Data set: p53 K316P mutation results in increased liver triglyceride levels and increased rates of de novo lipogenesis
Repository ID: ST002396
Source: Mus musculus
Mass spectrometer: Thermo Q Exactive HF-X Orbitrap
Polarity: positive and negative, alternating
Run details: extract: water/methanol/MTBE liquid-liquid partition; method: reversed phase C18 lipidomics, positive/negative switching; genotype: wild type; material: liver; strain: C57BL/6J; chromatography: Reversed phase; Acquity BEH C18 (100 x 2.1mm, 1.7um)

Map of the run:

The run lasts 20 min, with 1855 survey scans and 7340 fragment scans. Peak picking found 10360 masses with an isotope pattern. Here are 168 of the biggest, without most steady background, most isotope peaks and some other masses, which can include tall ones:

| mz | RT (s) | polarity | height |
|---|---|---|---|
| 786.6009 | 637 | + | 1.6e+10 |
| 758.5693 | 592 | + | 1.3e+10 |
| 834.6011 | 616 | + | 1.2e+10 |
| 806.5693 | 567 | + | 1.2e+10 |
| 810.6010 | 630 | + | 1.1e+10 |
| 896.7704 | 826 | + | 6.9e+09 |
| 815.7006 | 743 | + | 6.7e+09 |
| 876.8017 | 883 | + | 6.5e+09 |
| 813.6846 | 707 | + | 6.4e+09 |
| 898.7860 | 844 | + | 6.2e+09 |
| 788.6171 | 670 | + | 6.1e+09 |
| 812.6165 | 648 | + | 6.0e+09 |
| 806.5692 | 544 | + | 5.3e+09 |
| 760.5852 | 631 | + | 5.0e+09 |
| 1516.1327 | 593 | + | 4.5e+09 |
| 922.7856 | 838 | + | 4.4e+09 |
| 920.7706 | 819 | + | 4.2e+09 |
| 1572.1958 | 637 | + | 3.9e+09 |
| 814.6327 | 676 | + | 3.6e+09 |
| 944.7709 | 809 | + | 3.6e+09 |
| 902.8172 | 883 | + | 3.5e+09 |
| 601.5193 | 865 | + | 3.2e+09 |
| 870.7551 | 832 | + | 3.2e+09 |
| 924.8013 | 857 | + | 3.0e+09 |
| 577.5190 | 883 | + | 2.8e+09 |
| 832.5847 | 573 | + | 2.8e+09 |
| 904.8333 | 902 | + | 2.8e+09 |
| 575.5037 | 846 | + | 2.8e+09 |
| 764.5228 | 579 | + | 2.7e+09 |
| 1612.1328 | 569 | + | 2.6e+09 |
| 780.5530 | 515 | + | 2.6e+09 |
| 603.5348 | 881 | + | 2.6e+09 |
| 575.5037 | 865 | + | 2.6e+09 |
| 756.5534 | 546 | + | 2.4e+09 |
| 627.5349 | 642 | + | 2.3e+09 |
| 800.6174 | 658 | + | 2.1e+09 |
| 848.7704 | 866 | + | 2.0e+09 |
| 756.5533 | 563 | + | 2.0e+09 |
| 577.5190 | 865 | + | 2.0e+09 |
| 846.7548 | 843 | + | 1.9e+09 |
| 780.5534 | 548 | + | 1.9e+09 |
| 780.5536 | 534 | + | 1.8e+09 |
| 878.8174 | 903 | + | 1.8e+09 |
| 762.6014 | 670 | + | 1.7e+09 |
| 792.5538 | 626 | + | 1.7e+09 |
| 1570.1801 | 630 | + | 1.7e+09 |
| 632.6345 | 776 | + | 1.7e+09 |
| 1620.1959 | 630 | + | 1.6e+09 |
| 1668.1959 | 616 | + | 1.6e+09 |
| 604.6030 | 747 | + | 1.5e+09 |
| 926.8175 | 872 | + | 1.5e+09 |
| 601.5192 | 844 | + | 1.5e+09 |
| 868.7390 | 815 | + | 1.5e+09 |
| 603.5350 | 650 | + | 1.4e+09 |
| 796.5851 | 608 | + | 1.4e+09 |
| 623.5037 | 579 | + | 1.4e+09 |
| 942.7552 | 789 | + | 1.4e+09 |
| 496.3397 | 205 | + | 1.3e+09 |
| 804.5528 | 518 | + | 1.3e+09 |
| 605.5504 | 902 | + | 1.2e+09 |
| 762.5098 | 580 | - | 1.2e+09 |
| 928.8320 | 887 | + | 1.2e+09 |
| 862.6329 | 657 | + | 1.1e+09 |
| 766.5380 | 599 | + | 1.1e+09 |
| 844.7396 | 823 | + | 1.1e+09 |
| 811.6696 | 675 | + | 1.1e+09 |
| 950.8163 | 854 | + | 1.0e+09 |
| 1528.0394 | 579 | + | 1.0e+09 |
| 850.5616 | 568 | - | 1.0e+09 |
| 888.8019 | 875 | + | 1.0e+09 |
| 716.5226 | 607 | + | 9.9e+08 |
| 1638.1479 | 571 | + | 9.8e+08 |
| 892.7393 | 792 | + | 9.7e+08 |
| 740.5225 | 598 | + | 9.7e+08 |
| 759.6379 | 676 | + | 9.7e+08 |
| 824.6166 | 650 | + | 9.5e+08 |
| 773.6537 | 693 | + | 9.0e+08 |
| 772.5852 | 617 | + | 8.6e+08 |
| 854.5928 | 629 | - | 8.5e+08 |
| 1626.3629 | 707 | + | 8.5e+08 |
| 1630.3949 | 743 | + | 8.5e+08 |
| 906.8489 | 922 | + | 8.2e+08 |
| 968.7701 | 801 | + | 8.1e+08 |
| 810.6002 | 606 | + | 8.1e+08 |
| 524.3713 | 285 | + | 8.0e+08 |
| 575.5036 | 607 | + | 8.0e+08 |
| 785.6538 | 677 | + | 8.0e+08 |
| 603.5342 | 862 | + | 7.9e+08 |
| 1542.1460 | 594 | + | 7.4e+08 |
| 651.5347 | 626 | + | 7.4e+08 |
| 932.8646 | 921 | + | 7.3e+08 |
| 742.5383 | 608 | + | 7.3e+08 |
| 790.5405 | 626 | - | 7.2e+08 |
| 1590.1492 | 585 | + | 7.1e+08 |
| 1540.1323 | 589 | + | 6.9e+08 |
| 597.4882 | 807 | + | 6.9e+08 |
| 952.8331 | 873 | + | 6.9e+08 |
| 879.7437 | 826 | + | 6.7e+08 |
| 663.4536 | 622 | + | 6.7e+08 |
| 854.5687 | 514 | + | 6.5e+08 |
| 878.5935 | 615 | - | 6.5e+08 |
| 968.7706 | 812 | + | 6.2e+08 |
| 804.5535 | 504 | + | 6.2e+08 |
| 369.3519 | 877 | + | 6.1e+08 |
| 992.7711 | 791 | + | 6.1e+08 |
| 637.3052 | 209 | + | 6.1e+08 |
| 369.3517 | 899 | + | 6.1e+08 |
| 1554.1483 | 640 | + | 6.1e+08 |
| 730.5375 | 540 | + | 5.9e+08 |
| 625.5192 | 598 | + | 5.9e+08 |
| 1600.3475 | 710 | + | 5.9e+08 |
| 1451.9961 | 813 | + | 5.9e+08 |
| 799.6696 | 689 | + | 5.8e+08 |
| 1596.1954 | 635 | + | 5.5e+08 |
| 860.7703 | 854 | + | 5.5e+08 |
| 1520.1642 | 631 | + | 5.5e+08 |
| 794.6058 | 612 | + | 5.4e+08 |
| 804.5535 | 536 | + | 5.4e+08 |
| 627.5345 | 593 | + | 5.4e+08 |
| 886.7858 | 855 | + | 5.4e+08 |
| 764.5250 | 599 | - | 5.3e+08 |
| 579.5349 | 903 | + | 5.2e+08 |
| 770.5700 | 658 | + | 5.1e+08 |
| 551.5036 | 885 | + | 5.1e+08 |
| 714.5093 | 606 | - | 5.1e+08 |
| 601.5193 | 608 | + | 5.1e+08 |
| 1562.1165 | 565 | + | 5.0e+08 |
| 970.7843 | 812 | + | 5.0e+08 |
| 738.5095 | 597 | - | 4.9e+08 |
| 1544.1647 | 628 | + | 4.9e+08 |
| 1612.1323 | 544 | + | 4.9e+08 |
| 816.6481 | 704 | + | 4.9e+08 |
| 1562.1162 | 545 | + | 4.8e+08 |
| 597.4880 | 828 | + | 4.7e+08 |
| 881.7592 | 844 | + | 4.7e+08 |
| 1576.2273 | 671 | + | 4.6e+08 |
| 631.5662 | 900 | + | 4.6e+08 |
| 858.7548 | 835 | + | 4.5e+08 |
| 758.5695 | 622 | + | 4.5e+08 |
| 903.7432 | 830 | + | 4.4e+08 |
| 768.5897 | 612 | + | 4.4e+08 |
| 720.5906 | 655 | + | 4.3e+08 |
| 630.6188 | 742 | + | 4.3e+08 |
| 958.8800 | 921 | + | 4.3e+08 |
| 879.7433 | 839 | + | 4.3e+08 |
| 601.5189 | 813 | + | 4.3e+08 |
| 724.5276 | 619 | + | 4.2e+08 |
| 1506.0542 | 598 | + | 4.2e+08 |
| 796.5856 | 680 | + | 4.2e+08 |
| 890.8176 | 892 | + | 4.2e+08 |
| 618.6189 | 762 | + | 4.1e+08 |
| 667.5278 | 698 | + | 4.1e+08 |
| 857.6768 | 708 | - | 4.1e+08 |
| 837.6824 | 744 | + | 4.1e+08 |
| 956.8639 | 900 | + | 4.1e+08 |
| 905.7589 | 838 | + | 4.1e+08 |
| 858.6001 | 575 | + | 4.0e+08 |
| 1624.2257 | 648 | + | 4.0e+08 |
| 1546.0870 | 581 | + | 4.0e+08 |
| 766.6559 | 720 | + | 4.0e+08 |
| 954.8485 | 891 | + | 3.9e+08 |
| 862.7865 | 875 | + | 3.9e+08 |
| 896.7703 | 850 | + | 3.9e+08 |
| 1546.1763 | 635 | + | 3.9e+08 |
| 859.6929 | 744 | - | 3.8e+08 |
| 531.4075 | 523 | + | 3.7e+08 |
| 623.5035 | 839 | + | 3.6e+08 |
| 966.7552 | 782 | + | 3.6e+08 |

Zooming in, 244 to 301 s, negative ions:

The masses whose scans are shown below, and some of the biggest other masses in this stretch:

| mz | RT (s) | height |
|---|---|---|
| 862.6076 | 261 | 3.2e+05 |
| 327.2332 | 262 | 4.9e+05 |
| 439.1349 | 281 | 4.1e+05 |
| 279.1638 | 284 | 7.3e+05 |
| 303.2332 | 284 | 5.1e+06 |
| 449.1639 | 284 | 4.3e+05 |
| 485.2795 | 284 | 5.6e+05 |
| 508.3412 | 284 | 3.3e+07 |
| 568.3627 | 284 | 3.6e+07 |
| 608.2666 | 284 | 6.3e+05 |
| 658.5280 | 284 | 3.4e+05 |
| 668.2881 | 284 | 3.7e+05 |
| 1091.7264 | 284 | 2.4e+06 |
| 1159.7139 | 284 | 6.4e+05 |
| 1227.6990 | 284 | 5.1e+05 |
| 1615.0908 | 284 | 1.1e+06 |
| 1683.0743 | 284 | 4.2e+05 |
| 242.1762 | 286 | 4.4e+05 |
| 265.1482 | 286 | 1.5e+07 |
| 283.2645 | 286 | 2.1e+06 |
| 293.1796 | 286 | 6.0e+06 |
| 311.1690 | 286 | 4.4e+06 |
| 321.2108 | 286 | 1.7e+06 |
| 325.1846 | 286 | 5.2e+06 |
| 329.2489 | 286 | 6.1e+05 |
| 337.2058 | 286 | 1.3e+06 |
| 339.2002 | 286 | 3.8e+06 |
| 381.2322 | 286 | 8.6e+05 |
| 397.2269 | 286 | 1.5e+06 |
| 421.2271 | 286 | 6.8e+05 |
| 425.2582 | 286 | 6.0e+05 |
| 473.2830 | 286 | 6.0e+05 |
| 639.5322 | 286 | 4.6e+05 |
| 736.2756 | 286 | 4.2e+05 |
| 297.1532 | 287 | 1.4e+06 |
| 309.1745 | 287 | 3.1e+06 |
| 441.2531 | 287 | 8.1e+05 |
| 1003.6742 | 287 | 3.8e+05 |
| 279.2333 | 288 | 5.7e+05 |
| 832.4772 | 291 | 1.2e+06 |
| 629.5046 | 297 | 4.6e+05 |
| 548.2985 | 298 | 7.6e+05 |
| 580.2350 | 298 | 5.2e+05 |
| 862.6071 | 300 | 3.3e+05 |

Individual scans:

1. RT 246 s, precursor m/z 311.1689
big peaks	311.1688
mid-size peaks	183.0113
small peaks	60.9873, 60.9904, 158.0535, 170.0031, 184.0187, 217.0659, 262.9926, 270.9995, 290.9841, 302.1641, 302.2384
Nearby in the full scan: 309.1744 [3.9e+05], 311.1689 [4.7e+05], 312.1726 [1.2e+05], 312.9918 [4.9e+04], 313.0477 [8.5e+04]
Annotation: Ion C17H27O3S-, likely [M-H]- of C17H28O3S; structure open.

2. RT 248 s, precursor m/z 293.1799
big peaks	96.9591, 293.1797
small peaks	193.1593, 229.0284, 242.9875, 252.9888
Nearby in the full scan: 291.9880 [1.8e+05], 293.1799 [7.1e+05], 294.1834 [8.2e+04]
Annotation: Ion C14H29O4S-, likely [M-H]- of C14H30O4S; structure open.

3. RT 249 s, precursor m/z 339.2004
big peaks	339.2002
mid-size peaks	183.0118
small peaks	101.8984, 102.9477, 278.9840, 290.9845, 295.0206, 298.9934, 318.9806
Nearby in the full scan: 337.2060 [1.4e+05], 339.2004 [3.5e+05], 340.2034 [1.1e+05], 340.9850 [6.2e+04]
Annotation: Ion C19H31O3S-, likely [M-H]- of C19H32O3S; structure open.

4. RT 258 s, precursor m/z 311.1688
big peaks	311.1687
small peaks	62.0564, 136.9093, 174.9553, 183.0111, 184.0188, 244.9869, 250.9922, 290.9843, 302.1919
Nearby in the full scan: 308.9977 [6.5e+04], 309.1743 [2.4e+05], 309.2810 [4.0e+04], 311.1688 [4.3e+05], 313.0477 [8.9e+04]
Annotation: Ion C17H27O3S-, likely [M-H]- of C17H28O3S; structure open.

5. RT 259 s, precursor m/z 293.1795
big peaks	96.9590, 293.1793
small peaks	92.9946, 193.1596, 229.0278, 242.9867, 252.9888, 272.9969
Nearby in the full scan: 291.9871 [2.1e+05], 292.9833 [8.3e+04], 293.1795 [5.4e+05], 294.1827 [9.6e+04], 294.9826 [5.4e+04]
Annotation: Ion C14H29O4S-, likely [M-H]- of C14H30O4S; structure open.

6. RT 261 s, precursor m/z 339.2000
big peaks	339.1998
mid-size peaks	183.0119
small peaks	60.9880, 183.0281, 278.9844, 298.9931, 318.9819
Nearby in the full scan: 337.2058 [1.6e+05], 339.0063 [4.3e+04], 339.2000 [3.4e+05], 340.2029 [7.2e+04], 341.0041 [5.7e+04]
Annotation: Ion C19H31O3S-, likely [M-H]- of C19H32O3S; structure open.

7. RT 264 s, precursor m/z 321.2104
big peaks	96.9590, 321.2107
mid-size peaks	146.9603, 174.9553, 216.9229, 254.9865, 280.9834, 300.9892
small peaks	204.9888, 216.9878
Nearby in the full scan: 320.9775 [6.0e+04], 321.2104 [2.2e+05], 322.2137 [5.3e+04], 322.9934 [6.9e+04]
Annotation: Ion C16H33O4S-, likely [M-H]- of C16H34O4S; structure open.

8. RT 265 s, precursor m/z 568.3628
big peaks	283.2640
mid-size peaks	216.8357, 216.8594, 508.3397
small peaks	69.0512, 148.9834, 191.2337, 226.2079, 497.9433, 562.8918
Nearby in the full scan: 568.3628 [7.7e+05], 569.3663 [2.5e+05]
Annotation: Level 3: LPC 18:0 | C26H54NO7P | [M+HCOO]-.

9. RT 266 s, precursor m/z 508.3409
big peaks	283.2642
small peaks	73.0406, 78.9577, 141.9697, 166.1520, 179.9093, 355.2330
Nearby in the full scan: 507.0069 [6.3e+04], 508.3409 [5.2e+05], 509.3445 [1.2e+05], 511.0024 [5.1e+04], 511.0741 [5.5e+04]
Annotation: Best ion formula, uncertain: C25H51NO7P-.
Peak formulas, by exact mass: 283.2642: C18H35O2-
Ranked candidates for C25H52NO7P [M-H]-: CCCCCCCCCCCCCCCCCC(=O)OCC(O)COP(=O)(O)OCCN(C)C, p=0.15; CCCCCCCCCCCCCCCCCC(=O)OC(CO)COP(=O)(O)OCCN(C)C, p=0.07; not listed, p=0.78

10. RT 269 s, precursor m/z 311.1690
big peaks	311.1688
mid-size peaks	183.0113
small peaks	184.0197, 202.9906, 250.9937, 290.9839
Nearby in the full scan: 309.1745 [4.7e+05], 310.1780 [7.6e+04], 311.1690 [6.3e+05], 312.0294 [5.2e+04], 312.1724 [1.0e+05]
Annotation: Ion formula C17H27O3S-; adduct and structure open.

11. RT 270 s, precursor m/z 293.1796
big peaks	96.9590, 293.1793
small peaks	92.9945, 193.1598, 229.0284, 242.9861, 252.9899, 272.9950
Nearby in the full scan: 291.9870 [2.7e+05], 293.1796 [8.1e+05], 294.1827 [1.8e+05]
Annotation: Ion C14H29O4S-, likely [M-H]- of C14H30O4S; structure open.

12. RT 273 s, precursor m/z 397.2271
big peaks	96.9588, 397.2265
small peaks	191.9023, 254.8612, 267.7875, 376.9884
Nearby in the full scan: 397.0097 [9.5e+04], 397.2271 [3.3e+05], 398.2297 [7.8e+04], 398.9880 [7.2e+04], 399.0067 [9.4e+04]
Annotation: Ion formula C18H37O7S-; adduct and structure open. A better scan would help confirm this.

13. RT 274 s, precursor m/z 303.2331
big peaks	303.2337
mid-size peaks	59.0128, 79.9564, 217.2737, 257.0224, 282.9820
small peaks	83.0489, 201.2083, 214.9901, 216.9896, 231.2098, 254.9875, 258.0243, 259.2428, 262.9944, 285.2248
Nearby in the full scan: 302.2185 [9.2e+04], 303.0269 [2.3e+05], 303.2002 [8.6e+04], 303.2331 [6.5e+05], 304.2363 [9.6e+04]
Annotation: Ion formula C20H31O2-; adduct and structure open.

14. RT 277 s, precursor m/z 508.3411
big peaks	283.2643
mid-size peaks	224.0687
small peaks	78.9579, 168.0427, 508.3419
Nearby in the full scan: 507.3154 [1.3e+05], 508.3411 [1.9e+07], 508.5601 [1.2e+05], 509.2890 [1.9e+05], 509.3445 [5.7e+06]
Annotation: Ion C25H51NO7P-, likely [M-H]- of C25H52NO7P; structure open. Class: Glycerophospholipids.
Peak formulas, by exact mass: 508.3419: C25H51NO7P- precursor; 283.2643: C18H35O2-
Ranked candidates for C25H52NO7P [M-H]-: CCCCCCCCCCCCCCCCCC(=O)OCC(O)COP(=O)(O)OCCN(C)C, p=0.47; not listed, p=0.53

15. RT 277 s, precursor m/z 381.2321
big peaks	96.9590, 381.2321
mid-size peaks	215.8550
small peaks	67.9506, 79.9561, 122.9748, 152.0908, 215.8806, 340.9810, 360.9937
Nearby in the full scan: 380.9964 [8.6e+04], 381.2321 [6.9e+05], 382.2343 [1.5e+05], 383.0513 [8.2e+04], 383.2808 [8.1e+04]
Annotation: Ion C18H37O6S-, likely [M-H]- of C18H38O6S; structure open.

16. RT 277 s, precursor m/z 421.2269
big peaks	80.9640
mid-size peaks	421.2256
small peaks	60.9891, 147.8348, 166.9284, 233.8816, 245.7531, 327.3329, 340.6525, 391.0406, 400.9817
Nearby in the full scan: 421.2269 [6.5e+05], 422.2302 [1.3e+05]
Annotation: Tentatively Docusate, CCCCC(CC)COC(=O)CC(C(=O)OCC(CC)CCCC)S(=O)(=O)O (C20H38O7S, [M-H]-).

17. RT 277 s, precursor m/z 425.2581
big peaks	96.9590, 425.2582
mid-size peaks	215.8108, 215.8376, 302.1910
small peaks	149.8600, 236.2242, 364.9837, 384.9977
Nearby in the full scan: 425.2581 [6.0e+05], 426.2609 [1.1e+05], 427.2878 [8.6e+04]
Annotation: Best ion formula, uncertain: C20H41O7S-.

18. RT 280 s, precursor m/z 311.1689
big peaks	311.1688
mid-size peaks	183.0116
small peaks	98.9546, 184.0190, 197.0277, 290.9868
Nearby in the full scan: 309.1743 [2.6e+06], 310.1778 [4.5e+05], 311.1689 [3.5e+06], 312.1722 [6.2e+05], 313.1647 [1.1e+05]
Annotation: Ion formula C17H27O3S-; adduct and structure open.

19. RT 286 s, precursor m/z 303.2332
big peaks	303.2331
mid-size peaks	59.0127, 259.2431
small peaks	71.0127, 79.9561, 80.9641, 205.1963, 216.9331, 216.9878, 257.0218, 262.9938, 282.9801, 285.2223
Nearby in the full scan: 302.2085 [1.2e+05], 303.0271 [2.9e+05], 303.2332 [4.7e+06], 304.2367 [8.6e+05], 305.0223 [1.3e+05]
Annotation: Ion formula C20H31O2-; adduct and structure open. A better scan would help confirm this.

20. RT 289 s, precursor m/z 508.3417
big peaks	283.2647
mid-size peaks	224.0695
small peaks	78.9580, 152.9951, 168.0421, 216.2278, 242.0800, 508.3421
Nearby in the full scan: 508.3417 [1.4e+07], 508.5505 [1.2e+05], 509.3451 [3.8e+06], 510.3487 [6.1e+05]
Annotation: Ion C25H51NO7P-, likely [M-H]- of C25H52NO7P; structure open. Class: Glycerophospholipids.
Peak formulas, by exact mass: 508.3421: C25H51NO7P- precursor; 283.2647: C18H35O2-; 224.0695: C7H15NO5P-
Ranked candidates for C25H52NO7P [M-H]-: CCCCCCCCCCCCCCCCCC(=O)OCC(O)COP(=O)(O)OCCN(C)C, p=0.47; not listed, p=0.53

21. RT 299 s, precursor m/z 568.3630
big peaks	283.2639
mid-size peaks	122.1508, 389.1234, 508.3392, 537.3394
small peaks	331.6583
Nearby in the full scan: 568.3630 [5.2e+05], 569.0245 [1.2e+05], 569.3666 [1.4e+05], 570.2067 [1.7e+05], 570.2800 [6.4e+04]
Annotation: Fragments are those of a lysophosphatidylcholine. Mass fits LPC 18:0, C26H54NO7P, as [M+HCOO]-.

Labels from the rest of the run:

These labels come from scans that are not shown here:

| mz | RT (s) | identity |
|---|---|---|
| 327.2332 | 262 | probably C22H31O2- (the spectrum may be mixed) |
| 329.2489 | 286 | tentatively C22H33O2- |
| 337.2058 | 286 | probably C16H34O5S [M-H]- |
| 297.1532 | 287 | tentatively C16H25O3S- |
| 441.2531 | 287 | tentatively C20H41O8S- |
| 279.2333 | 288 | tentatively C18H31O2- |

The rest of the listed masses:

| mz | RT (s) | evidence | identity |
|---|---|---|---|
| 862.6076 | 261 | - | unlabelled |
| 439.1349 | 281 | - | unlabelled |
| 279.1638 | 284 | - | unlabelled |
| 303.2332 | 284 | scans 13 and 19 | probably C20H31O2- |
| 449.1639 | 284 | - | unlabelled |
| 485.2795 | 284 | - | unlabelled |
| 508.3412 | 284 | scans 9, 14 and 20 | probably C25H52NO7P [M-H]- |
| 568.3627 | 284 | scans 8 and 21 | LPC 18:0, C26H54NO7P [M+HCOO]- |
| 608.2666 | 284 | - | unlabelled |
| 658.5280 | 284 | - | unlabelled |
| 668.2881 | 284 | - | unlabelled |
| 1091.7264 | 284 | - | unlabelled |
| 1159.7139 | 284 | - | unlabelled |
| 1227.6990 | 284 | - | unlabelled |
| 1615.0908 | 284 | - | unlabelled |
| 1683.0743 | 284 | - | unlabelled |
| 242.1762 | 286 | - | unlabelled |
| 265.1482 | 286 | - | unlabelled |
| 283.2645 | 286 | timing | probably an in-source fragment of the molecule that gives 508.3412 (C25H52NO7P) |
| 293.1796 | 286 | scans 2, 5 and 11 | probably C14H30O4S [M-H]- |
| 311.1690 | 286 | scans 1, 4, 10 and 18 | probably C17H28O3S [M-H]- |
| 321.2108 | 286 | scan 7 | probably C16H34O4S [M-H]- |
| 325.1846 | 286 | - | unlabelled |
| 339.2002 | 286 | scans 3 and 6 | probably C19H32O3S [M-H]- |
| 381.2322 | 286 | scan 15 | probably C18H38O6S [M-H]- |
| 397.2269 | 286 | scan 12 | probably C18H37O7S- |
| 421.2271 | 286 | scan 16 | tentatively Docusate, C20H38O7S [M-H]-, usually a lab contaminant |
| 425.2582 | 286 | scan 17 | tentatively C20H41O7S- |
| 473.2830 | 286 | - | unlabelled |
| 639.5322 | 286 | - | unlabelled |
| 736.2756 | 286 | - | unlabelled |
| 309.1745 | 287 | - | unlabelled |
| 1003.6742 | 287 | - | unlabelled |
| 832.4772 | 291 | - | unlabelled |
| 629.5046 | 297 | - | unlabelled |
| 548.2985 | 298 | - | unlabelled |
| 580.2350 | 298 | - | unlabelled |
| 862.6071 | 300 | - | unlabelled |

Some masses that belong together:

- At 284 s, 2 masses probably come from one molecule, C25H52NO7P: 508.3412 [M-H]- and 283.2645 fragment.